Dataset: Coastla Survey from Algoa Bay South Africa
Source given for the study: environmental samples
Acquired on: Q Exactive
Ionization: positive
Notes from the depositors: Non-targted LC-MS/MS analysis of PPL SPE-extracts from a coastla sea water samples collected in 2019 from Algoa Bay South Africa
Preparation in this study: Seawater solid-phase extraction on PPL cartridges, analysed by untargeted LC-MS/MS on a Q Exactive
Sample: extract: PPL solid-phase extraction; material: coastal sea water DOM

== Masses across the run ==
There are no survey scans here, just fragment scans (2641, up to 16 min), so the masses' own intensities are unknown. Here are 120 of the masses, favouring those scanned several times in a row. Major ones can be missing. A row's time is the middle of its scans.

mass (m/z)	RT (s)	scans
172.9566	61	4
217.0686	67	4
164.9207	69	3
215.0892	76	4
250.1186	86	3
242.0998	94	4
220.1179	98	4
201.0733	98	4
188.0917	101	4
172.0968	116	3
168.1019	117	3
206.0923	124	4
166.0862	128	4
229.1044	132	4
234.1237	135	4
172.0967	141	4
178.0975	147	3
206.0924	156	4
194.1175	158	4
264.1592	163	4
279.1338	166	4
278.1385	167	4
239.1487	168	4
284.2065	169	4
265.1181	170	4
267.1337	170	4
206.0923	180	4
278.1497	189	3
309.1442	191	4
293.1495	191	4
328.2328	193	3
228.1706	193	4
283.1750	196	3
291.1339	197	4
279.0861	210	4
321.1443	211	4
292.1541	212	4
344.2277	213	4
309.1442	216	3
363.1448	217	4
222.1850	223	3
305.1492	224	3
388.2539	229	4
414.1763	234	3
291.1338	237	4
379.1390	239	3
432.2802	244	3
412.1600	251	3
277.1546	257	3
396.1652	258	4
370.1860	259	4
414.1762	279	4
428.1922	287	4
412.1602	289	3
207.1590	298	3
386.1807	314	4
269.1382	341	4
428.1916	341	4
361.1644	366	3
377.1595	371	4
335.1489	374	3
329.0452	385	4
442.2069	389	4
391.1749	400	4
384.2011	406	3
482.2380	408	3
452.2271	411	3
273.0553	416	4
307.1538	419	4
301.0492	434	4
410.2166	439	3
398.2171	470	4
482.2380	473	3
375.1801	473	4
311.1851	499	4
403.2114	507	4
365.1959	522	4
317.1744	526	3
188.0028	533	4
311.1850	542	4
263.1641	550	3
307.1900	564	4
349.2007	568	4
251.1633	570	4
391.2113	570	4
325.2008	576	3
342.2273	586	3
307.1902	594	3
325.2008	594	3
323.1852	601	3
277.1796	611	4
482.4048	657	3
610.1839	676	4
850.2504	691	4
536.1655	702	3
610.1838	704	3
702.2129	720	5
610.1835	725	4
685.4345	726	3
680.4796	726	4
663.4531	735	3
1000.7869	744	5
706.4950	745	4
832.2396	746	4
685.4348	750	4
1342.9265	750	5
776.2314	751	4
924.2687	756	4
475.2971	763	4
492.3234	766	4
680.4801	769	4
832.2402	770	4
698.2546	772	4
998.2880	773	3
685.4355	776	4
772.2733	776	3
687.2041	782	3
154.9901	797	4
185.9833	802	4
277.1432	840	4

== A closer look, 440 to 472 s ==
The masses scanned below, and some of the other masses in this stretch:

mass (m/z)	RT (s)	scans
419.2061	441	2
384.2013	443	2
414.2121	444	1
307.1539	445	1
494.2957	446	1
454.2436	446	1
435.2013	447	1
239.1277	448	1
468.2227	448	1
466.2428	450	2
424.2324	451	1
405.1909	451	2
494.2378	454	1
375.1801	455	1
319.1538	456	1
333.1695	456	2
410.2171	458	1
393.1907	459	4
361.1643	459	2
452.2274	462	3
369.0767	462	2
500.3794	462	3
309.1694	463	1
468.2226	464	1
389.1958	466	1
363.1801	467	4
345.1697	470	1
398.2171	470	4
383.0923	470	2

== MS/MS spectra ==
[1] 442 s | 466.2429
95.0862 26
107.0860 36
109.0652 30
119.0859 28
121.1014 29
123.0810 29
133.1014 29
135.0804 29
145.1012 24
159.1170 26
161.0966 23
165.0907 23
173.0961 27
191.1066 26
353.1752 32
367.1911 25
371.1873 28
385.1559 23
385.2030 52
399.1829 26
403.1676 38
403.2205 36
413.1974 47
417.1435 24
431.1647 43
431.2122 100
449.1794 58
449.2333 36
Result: The ion is C24H36NO8+. (p = 0.99).
Assigned peaks:
  m/z 403.2205 C19H33NO8+•
  m/z 367.1911 C23H27O4+
  m/z 353.1752 C22H25O4+
  m/z 191.1066 C12H15O2+
  m/z 165.0907 C10H13O2+
  m/z 119.0859 C9H11+
  m/z 109.0652 C7H9O+
  m/z 107.0860 C8H11+
  m/z 95.0862 C7H11+

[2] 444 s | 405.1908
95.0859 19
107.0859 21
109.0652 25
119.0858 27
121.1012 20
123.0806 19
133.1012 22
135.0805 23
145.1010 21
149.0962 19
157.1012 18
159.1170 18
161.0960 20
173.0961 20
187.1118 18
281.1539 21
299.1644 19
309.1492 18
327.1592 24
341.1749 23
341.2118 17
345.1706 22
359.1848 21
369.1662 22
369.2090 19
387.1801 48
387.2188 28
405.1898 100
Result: Likely formula C22H28O7 ([M+H]+, ion C22H29O7+). (p = 0.83).
Assigned peaks:
  m/z 405.1898 C22H29O7+ (precursor)
  m/z 387.1801 C22H27O6+ (loss of H2O)
  m/z 359.1848 C21H27O5+ (loss of CH2O2)
  m/z 345.1706 C20H25O5+ (loss of C2H4O2)
  m/z 341.1749 C21H25O4+ (loss of CH2O2 + H2O)
  m/z 327.1592 C20H23O4+ (loss of C2H6O3)
  m/z 309.1492 C20H21O3+
  m/z 299.1644 C19H23O3+
  m/z 281.1539 C19H21O2+
  m/z 187.1118 C13H15O+
  m/z 119.0858 C9H11+
  m/z 109.0652 C7H9O+
  m/z 107.0859 C8H11+
  m/z 95.0859 C7H11+

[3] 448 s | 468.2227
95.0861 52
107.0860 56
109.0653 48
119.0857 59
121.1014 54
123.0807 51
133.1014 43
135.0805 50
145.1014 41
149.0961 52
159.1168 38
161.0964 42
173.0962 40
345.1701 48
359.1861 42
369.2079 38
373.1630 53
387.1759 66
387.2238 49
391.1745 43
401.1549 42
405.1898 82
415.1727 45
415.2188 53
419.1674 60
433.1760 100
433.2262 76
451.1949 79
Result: Likely formula C23H30O9 ([M+NH4]+, ion C23H34NO9+). (p = 0.92).
Assigned peaks:
  m/z 405.1898 C22H29O7+ (loss of CH5NO2)
  m/z 391.1745 C21H27O7+ (loss of C2H7NO2)
  m/z 359.1861 C21H27O5+
  m/z 345.1701 C20H25O5+
  m/z 119.0857 C9H11+
  m/z 109.0653 C7H9O+
  m/z 107.0860 C8H11+
  m/z 95.0861 C7H11+

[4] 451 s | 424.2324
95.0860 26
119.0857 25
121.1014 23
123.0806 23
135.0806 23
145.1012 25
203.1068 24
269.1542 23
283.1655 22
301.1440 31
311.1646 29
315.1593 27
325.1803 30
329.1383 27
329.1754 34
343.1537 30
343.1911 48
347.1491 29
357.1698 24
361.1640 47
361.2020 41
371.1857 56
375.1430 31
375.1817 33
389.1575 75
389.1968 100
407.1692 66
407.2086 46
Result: Likely formula C22H30O7 ([M+NH4]+, ion C22H34NO7+). (p = 0.87).
Assigned peaks:
  m/z 389.1968 C22H29O6+ (loss of H2O + NH3)
  m/z 371.1857 C22H27O5+ (loss of 2 H2O + NH3)
  m/z 361.2020 C21H29O5+ (loss of CH5NO2)
  m/z 361.1640 C20H25O6+
  m/z 357.1698 C21H25O5+
  m/z 347.1491 C19H23O6+
  m/z 343.1911 C21H27O4+
  m/z 343.1537 C20H23O5+
  m/z 329.1754 C20H25O4+
  m/z 329.1383 C19H21O5+
  m/z 325.1803 C21H25O3+
  m/z 315.1593 C19H23O4+
  m/z 311.1646 C20H23O3+
  m/z 203.1068 C13H15O2+
  m/z 119.0857 C9H11+
  m/z 95.0860 C7H11+

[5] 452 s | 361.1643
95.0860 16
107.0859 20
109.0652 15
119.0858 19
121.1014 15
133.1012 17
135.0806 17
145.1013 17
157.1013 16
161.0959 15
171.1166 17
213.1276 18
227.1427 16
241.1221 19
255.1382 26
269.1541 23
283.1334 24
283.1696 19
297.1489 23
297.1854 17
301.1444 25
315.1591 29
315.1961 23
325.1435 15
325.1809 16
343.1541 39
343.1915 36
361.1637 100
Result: Likely formula C20H24O6 ([M+H]+, ion C20H25O6+). (p = 0.76).
Assigned peaks:
  m/z 361.1637 C20H25O6+ (precursor)
  m/z 343.1541 C20H23O5+ (loss of H2O)
  m/z 325.1435 C20H21O4+ (loss of 2 H2O)
  m/z 315.1591 C19H23O4+ (loss of CH2O2)
  m/z 301.1444 C18H21O4+ (loss of C2H4O2)
  m/z 297.1489 C19H21O3+ (loss of CH2O2 + H2O)
  m/z 283.1696 C19H23O2+ (loss of CH2O4)
  m/z 283.1334 C18H19O3+ (loss of C2H6O3)
  m/z 269.1541 C18H21O2+ (loss of C2H4O4)
  m/z 255.1382 C17H19O2+
  m/z 241.1221 C16H17O2+
  m/z 227.1427 C16H19O+
  m/z 213.1276 C15H17O+
  m/z 171.1166 C13H15+
  m/z 119.0858 C9H11+
  m/z 109.0652 C7H9O+
  m/z 107.0859 C8H11+
  m/z 95.0860 C7H11+

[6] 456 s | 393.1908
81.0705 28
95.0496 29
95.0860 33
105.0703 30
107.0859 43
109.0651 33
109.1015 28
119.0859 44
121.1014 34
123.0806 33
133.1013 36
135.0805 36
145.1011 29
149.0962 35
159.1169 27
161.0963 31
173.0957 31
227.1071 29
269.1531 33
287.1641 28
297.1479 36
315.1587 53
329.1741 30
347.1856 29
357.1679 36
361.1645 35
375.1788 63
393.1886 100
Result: Likely formula C21H28O7 ([M+H]+, ion C21H29O7+). (p = 0.88).
Assigned peaks:
  m/z 393.1886 C21H29O7+ (precursor)
  m/z 361.1645 C20H25O6+ (loss of CH4O)
  m/z 347.1856 C20H27O5+ (loss of CH2O2)
  m/z 329.1741 C20H25O4+ (loss of CH2O2 + H2O)
  m/z 315.1587 C19H23O4+ (loss of C2H6O3)
  m/z 297.1479 C19H21O3+
  m/z 287.1641 C18H23O3+
  m/z 269.1531 C18H21O2+
  m/z 227.1071 C15H15O2+
  m/z 119.0859 C9H11+
  m/z 109.1015 C8H13+
  m/z 109.0651 C7H9O+
  m/z 107.0859 C8H11+
  m/z 105.0703 C8H9+
  m/z 95.0860 C7H11+
  m/z 95.0496 C6H7O+
  m/z 81.0705 C6H9+

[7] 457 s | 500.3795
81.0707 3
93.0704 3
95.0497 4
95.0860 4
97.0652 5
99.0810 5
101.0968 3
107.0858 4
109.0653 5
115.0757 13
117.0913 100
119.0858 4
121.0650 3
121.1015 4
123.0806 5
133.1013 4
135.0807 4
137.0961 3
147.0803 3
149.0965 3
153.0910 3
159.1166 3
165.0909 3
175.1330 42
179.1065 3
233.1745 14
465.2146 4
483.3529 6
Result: Likely PPG (8), CC(O)COC(C)COC(C)COC(C)COC(C)COC(C)COC(C)COC(C)CO (C24H50O9, [M+NH4]+). (p = 0.73).
Assigned peaks:
  m/z 483.3529 C24H51O9+ (loss of NH3)
  m/z 233.1745 C12H25O4+
  m/z 175.1330 C9H19O3+
  m/z 117.0913 C6H13O2+
  m/z 115.0757 C6H11O2+
  m/z 109.0653 C7H9O+
  m/z 107.0858 C8H11+
  m/z 99.0810 C6H11O+
  m/z 97.0652 C6H9O+
Candidates for C24H50O9 [M+NH4]+, with the chance of each:
  73% PPG (8), CC(O)COC(C)COC(C)COC(C)COC(C)COC(C)COC(C)COC(C)CO
  5% OCCCOCCCOCCCOCCCOCCCOCCCOCCCOCCCO
  4% CC(O)COC(C)COC(C)COC(C)COCC(C)OCC(C)OCC(C)OCC(C)O
  18% not listed

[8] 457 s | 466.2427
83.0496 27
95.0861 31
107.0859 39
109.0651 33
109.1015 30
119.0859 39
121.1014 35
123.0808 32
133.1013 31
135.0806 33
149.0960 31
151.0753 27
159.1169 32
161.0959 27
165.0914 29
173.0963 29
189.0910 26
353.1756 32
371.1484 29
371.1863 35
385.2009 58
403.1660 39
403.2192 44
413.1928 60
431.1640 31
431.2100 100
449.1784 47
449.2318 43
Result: The ion is C24H36NO8+. This scan alone may not settle the call. (p = 0.97).
Assigned peaks:
  m/z 403.2192 C19H33NO8+•
  m/z 385.2009 C23H29O5+
  m/z 371.1863 C22H27O5+
  m/z 371.1484 C21H23O6+
  m/z 353.1756 C22H25O4+
  m/z 189.0910 C12H13O2+
  m/z 165.0914 C10H13O2+
  m/z 151.0753 C9H11O2+
  m/z 119.0859 C9H11+
  m/z 109.1015 C8H13+
  m/z 109.0651 C7H9O+
  m/z 107.0859 C8H11+
  m/z 95.0861 C7H11+
  m/z 83.0496 C5H7O+

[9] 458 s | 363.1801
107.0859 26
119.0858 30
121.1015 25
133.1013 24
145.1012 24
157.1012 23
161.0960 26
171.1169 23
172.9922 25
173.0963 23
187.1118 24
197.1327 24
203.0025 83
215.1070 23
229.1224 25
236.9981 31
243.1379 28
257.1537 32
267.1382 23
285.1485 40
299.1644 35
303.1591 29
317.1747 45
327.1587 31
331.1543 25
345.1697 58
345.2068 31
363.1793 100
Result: Likely formula C20H26O6 ([M+H]+, ion C20H27O6+). (p = 0.72).
Assigned peaks:
  m/z 363.1793 C20H27O6+ (precursor)
  m/z 345.1697 C20H25O5+ (loss of H2O)
  m/z 331.1543 C19H23O5+ (loss of CH4O)
  m/z 327.1587 C20H23O4+ (loss of 2 H2O)
  m/z 317.1747 C19H25O4+ (loss of CH2O2)
  m/z 303.1591 C18H23O4+ (loss of C2H4O2)
  m/z 299.1644 C19H23O3+ (loss of CH2O2 + H2O)
  m/z 285.1485 C18H21O3+ (loss of C2H6O3)
  m/z 267.1382 C18H19O2+
  m/z 257.1537 C17H21O2+
  m/z 243.1379 C16H19O2+
  m/z 229.1224 C15H17O2+
  m/z 215.1070 C14H15O2+
  m/z 197.1327 C15H17+
  m/z 187.1118 C13H15O+
  m/z 171.1169 C13H15+
  m/z 119.0858 C9H11+
  m/z 107.0859 C8H11+

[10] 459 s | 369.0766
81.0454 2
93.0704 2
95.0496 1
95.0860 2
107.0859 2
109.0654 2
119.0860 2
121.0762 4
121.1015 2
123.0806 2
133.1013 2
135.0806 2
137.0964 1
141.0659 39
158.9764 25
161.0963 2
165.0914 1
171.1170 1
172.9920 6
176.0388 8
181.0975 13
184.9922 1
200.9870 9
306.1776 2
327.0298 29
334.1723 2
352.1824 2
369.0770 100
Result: Likely formula C17H18Cl2N2O3 ([M+H]+, ion C17H19Cl2N2O3+). (p = 0.86).
Assigned peaks:
  m/z 369.0770 C17H19Cl2N2O3+ (precursor)
  m/z 327.0298 C14H13Cl2N2O3+ (loss of C3H6)
  m/z 200.9870 C9H7Cl2O+
  m/z 181.0975 C9H13N2O2+
  m/z 176.0388 C11H9Cl+•
  m/z 172.9920 C8H7Cl2+
  m/z 158.9764 C7H5Cl2+
  m/z 141.0659 C6H9N2O2+
  m/z 121.0762 C7H9N2+
  m/z 119.0860 C9H11+
  m/z 109.0654 C7H9O+
  m/z 107.0859 C8H11+
  m/z 95.0860 C7H11+
  m/z 93.0704 C7H9+

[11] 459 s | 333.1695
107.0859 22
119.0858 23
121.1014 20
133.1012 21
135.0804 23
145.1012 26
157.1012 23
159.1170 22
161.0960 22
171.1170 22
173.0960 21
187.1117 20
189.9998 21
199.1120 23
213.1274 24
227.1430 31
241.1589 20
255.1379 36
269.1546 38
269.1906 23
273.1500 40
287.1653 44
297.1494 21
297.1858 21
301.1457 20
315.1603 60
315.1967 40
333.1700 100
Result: The ion is C19H25O5+. (p = 1.00).
Assigned peaks:
  m/z 333.1700 C19H25O5+ (precursor)
  m/z 297.1494 C19H21O3+ (loss of 2 H2O)
  m/z 287.1653 C18H23O3+ (loss of CH2O2)
  m/z 269.1546 C18H21O2+ (loss of CH2O2 + H2O)
  m/z 255.1379 C17H19O2+ (loss of C2H6O3)
  m/z 241.1589 C17H21O+ (loss of C2H4O4)
  m/z 227.1430 C16H19O+
  m/z 213.1274 C15H17O+
  m/z 199.1120 C14H15O+
  m/z 187.1117 C13H15O+
  m/z 171.1170 C13H15+
  m/z 119.0858 C9H11+
  m/z 107.0859 C8H11+

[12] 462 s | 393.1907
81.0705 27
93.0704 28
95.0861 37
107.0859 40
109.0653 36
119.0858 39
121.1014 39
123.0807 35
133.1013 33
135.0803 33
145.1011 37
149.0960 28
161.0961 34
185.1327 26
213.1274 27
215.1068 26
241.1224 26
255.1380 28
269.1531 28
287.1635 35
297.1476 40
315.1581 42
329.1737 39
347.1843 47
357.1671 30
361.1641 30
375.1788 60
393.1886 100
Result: Likely formula C21H28O7 ([M+H]+, ion C21H29O7+). (p = 0.89).
Assigned peaks:
  m/z 393.1886 C21H29O7+ (precursor)
  m/z 361.1641 C20H25O6+ (loss of CH4O)
  m/z 287.1635 C18H23O3+
  m/z 269.1531 C18H21O2+
  m/z 255.1380 C17H19O2+
  m/z 241.1224 C16H17O2+
  m/z 215.1068 C14H15O2+
  m/z 213.1274 C15H17O+
  m/z 185.1327 C14H17+
  m/z 119.0858 C9H11+
  m/z 109.0653 C7H9O+
  m/z 107.0859 C8H11+
  m/z 95.0861 C7H11+
  m/z 93.0704 C7H9+
  m/z 81.0705 C6H9+

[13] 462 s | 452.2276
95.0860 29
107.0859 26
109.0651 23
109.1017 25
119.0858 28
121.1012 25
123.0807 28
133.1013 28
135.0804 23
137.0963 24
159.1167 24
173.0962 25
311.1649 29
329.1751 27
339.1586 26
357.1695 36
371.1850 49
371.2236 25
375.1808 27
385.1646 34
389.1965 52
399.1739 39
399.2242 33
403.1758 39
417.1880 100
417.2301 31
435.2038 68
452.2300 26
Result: The ion is C23H34NO8+. (p = 1.00).
Assigned peaks:
  m/z 452.2300 C23H34NO8+ (precursor)
  m/z 403.1758 C22H27O7+
  m/z 399.2242 C20H33NO7+•
  m/z 389.1965 C22H29O6+ (loss of CH5NO2)
  m/z 385.1646 C22H25O6+
  m/z 375.1808 C21H27O6+ (loss of C2H7NO2)
  m/z 371.1850 C22H27O5+
  m/z 357.1695 C21H25O5+
  m/z 339.1586 C21H23O4+
  m/z 329.1751 C20H25O4+
  m/z 311.1649 C20H23O3+
  m/z 137.0963 C9H13O+
  m/z 119.0858 C9H11+
  m/z 109.1017 C8H13+
  m/z 109.0651 C7H9O+
  m/z 107.0859 C8H11+
  m/z 95.0860 C7H11+

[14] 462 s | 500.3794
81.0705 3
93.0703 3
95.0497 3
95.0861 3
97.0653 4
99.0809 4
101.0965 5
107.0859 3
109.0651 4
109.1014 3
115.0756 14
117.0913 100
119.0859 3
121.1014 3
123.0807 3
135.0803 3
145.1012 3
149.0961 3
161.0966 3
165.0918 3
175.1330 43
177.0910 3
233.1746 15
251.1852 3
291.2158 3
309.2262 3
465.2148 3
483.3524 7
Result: [M+NH4]+ of C24H50O9; probably PPG (8), CC(O)COC(C)COC(C)COC(C)COC(C)COC(C)COC(C)COC(C)CO or a near isomer. (p = 0.82). Class: Organooxygen compounds.
Assigned peaks:
  m/z 483.3524 C24H51O9+ (loss of NH3)
  m/z 233.1746 C12H25O4+
  m/z 175.1330 C9H19O3+
  m/z 117.0913 C6H13O2+
  m/z 115.0756 C6H11O2+
  m/z 109.0651 C7H9O+
  m/z 101.0965 C6H13O+
  m/z 97.0653 C6H9O+
Candidates for C24H50O9 [M+NH4]+, with the chance of each:
  22% PPG (8), CC(O)COC(C)COC(C)COC(C)COC(C)COC(C)COC(C)COC(C)CO
  78% not listed

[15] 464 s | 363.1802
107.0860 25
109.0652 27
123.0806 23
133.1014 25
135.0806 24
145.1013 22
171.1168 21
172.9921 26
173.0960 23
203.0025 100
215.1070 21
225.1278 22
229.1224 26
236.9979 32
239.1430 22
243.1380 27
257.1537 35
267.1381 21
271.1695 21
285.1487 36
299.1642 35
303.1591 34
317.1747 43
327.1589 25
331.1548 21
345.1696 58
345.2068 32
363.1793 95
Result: Likely formula C20H26O6 ([M+H]+, ion C20H27O6+). (p = 0.71).
Assigned peaks:
  m/z 363.1793 C20H27O6+ (precursor)
  m/z 345.1696 C20H25O5+ (loss of H2O)
  m/z 331.1548 C19H23O5+ (loss of CH4O)
  m/z 327.1589 C20H23O4+ (loss of 2 H2O)
  m/z 317.1747 C19H25O4+ (loss of CH2O2)
  m/z 303.1591 C18H23O4+ (loss of C2H4O2)
  m/z 299.1642 C19H23O3+ (loss of CH2O2 + H2O)
  m/z 285.1487 C18H21O3+ (loss of C2H6O3)
  m/z 271.1695 C18H23O2+ (loss of C2H4O4)
  m/z 267.1381 C18H19O2+
  m/z 257.1537 C17H21O2+
  m/z 243.1380 C16H19O2+
  m/z 239.1430 C17H19O+
  m/z 229.1224 C15H17O2+
  m/z 225.1278 C16H17O+
  m/z 215.1070 C14H15O2+
  m/z 171.1168 C13H15+
  m/z 109.0652 C7H9O+
  m/z 107.0860 C8H11+

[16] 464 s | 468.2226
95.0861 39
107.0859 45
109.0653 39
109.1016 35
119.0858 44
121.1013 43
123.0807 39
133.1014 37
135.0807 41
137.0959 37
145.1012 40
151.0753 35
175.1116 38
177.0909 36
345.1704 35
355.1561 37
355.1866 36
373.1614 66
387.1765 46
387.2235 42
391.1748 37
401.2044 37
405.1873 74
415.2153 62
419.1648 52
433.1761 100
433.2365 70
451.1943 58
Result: The ion is C23H34NO9+. (p = 0.99).
Assigned peaks:
  m/z 401.2044 C19H31NO8+•
  m/z 391.1748 C21H27O7+ (loss of C2H7NO2)
  m/z 345.1704 C20H25O5+
  m/z 177.0909 C11H13O2+
  m/z 175.1116 C12H15O+
  m/z 151.0753 C9H11O2+
  m/z 137.0959 C9H13O+
  m/z 119.0858 C9H11+
  m/z 109.1016 C8H13+
  m/z 109.0653 C7H9O+
  m/z 107.0859 C8H11+
  m/z 95.0861 C7H11+

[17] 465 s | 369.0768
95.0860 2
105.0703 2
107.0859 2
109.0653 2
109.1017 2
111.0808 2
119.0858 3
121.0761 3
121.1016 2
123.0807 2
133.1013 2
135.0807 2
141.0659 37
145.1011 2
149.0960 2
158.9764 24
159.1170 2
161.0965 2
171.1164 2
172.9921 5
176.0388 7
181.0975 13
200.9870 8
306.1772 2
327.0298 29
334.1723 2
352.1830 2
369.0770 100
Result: Likely formula C17H18Cl2N2O3 ([M+H]+, ion C17H19Cl2N2O3+). (p = 0.86).
Assigned peaks:
  m/z 369.0770 C17H19Cl2N2O3+ (precursor)
  m/z 327.0298 C14H13Cl2N2O3+ (loss of C3H6)
  m/z 200.9870 C9H7Cl2O+
  m/z 181.0975 C9H13N2O2+
  m/z 176.0388 C11H9Cl+•
  m/z 172.9921 C8H7Cl2+
  m/z 171.1164 C13H15+
  m/z 158.9764 C7H5Cl2+
  m/z 141.0659 C6H9N2O2+
  m/z 121.0761 C7H9N2+
  m/z 119.0858 C9H11+
  m/z 111.0808 C7H11O+
  m/z 109.1017 C8H13+
  m/z 109.0653 C7H9O+
  m/z 107.0859 C8H11+
  m/z 105.0703 C8H9+
  m/z 95.0860 C7H11+

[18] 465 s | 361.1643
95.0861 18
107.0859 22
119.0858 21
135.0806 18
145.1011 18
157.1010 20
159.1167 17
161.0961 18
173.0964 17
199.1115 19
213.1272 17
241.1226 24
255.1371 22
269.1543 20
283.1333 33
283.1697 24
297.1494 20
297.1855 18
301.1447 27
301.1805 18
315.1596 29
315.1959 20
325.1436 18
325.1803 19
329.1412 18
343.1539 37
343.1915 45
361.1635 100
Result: The ion is C20H25O6+. (p = 1.00).
Assigned peaks:
  m/z 361.1635 C20H25O6+ (precursor)
  m/z 343.1539 C20H23O5+ (loss of H2O)
  m/z 325.1436 C20H21O4+ (loss of 2 H2O)
  m/z 315.1596 C19H23O4+ (loss of CH2O2)
  m/z 297.1494 C19H21O3+ (loss of CH2O2 + H2O)
  m/z 283.1697 C19H23O2+ (loss of CH2O4)
  m/z 283.1333 C18H19O3+ (loss of C2H6O3)
  m/z 269.1543 C18H21O2+ (loss of C2H4O4)
  m/z 255.1371 C17H19O2+
  m/z 241.1226 C16H17O2+
  m/z 213.1272 C15H17O+
  m/z 199.1115 C14H15O+
  m/z 119.0858 C9H11+
  m/z 107.0859 C8H11+
  m/z 95.0861 C7H11+

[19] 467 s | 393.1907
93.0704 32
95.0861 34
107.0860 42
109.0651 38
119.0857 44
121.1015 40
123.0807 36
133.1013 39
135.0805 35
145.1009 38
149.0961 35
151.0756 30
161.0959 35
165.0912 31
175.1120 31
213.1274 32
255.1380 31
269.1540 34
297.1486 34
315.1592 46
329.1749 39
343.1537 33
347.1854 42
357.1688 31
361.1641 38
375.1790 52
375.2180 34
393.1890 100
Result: Likely formula C21H28O7 ([M+H]+, ion C21H29O7+). (p = 0.87).
Assigned peaks:
  m/z 393.1890 C21H29O7+ (precursor)
  m/z 361.1641 C20H25O6+ (loss of CH4O)
  m/z 357.1688 C21H25O5+ (loss of 2 H2O)
  m/z 347.1854 C20H27O5+ (loss of CH2O2)
  m/z 343.1537 C20H23O5+
  m/z 329.1749 C20H25O4+ (loss of CH2O2 + H2O)
  m/z 315.1592 C19H23O4+ (loss of C2H6O3)
  m/z 297.1486 C19H21O3+
  m/z 269.1540 C18H21O2+
  m/z 255.1380 C17H19O2+
  m/z 213.1274 C15H17O+
  m/z 175.1120 C12H15O+
  m/z 165.0912 C10H13O2+
  m/z 151.0756 C9H11O2+
  m/z 119.0857 C9H11+
  m/z 109.0651 C7H9O+
  m/z 107.0860 C8H11+
  m/z 95.0861 C7H11+
  m/z 93.0704 C7H9+

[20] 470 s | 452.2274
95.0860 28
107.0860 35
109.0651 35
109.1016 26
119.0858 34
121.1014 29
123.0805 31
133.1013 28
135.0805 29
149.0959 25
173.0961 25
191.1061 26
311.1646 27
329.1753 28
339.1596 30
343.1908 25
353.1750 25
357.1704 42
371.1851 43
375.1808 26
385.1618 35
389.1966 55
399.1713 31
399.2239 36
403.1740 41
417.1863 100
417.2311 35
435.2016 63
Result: Likely formula C23H30O8 ([M+NH4]+, ion C23H34NO8+). (p = 0.97).
Assigned peaks:
  m/z 435.2016 C23H31O8+ (loss of NH3)
  m/z 389.1966 C22H29O6+ (loss of CH5NO2)
  m/z 375.1808 C21H27O6+ (loss of C2H7NO2)
  m/z 371.1851 C22H27O5+
  m/z 357.1704 C21H25O5+
  m/z 353.1750 C22H25O4+
  m/z 343.1908 C21H27O4+
  m/z 339.1596 C21H23O4+
  m/z 329.1753 C20H25O4+
  m/z 311.1646 C20H23O3+
  m/z 191.1061 C12H15O2+
  m/z 119.0858 C9H11+
  m/z 109.1016 C8H13+
  m/z 109.0651 C7H9O+
  m/z 107.0860 C8H11+
  m/z 95.0860 C7H11+

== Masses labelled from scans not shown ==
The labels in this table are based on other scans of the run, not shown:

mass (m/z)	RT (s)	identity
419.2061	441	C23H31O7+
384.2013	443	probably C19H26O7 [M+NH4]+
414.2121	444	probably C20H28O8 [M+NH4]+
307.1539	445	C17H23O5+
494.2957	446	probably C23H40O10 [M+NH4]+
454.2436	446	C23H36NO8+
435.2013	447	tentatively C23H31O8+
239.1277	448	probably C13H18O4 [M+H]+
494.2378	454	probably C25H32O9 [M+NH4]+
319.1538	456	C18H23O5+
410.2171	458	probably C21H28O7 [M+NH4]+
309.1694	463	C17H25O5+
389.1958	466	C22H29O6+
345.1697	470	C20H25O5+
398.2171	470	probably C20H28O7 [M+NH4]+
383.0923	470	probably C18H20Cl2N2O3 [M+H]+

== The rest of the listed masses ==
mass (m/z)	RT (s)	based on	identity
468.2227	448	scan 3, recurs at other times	probably C23H30O9 [M+NH4]+ (perhaps background, or a peak's tail)
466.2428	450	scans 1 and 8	C24H36NO8+
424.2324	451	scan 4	probably C22H30O7 [M+NH4]+
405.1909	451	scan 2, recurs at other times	probably C22H28O7 [M+H]+ (perhaps background, or a peak's tail)
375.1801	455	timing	probably [M+H-H2O]+ of the molecule that gives 410.2171 (C21H28O7)
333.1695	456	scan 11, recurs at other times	C19H25O5+ (perhaps background, or a peak's tail)
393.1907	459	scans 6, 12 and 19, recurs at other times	probably C21H28O7 [M+H]+ (perhaps background, or a peak's tail)
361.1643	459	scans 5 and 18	probably C20H24O6 [M+H]+
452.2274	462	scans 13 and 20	probably C23H30O8 [M+NH4]+
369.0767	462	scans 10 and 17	probably C17H18Cl2N2O3 [M+H]+
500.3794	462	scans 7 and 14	likely PPG (8), C24H50O9 [M+NH4]+, usually a lab contaminant
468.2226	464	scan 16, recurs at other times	C23H34NO9+ (perhaps background, or a peak's tail)
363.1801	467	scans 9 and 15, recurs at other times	probably C20H26O6 [M+H]+ (perhaps background, or a peak's tail)

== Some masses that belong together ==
- At 458 s, 2 masses probably come from one molecule, C21H28O7: 410.2171 [M+NH4]+ and 375.1801 [M+H-H2O]+.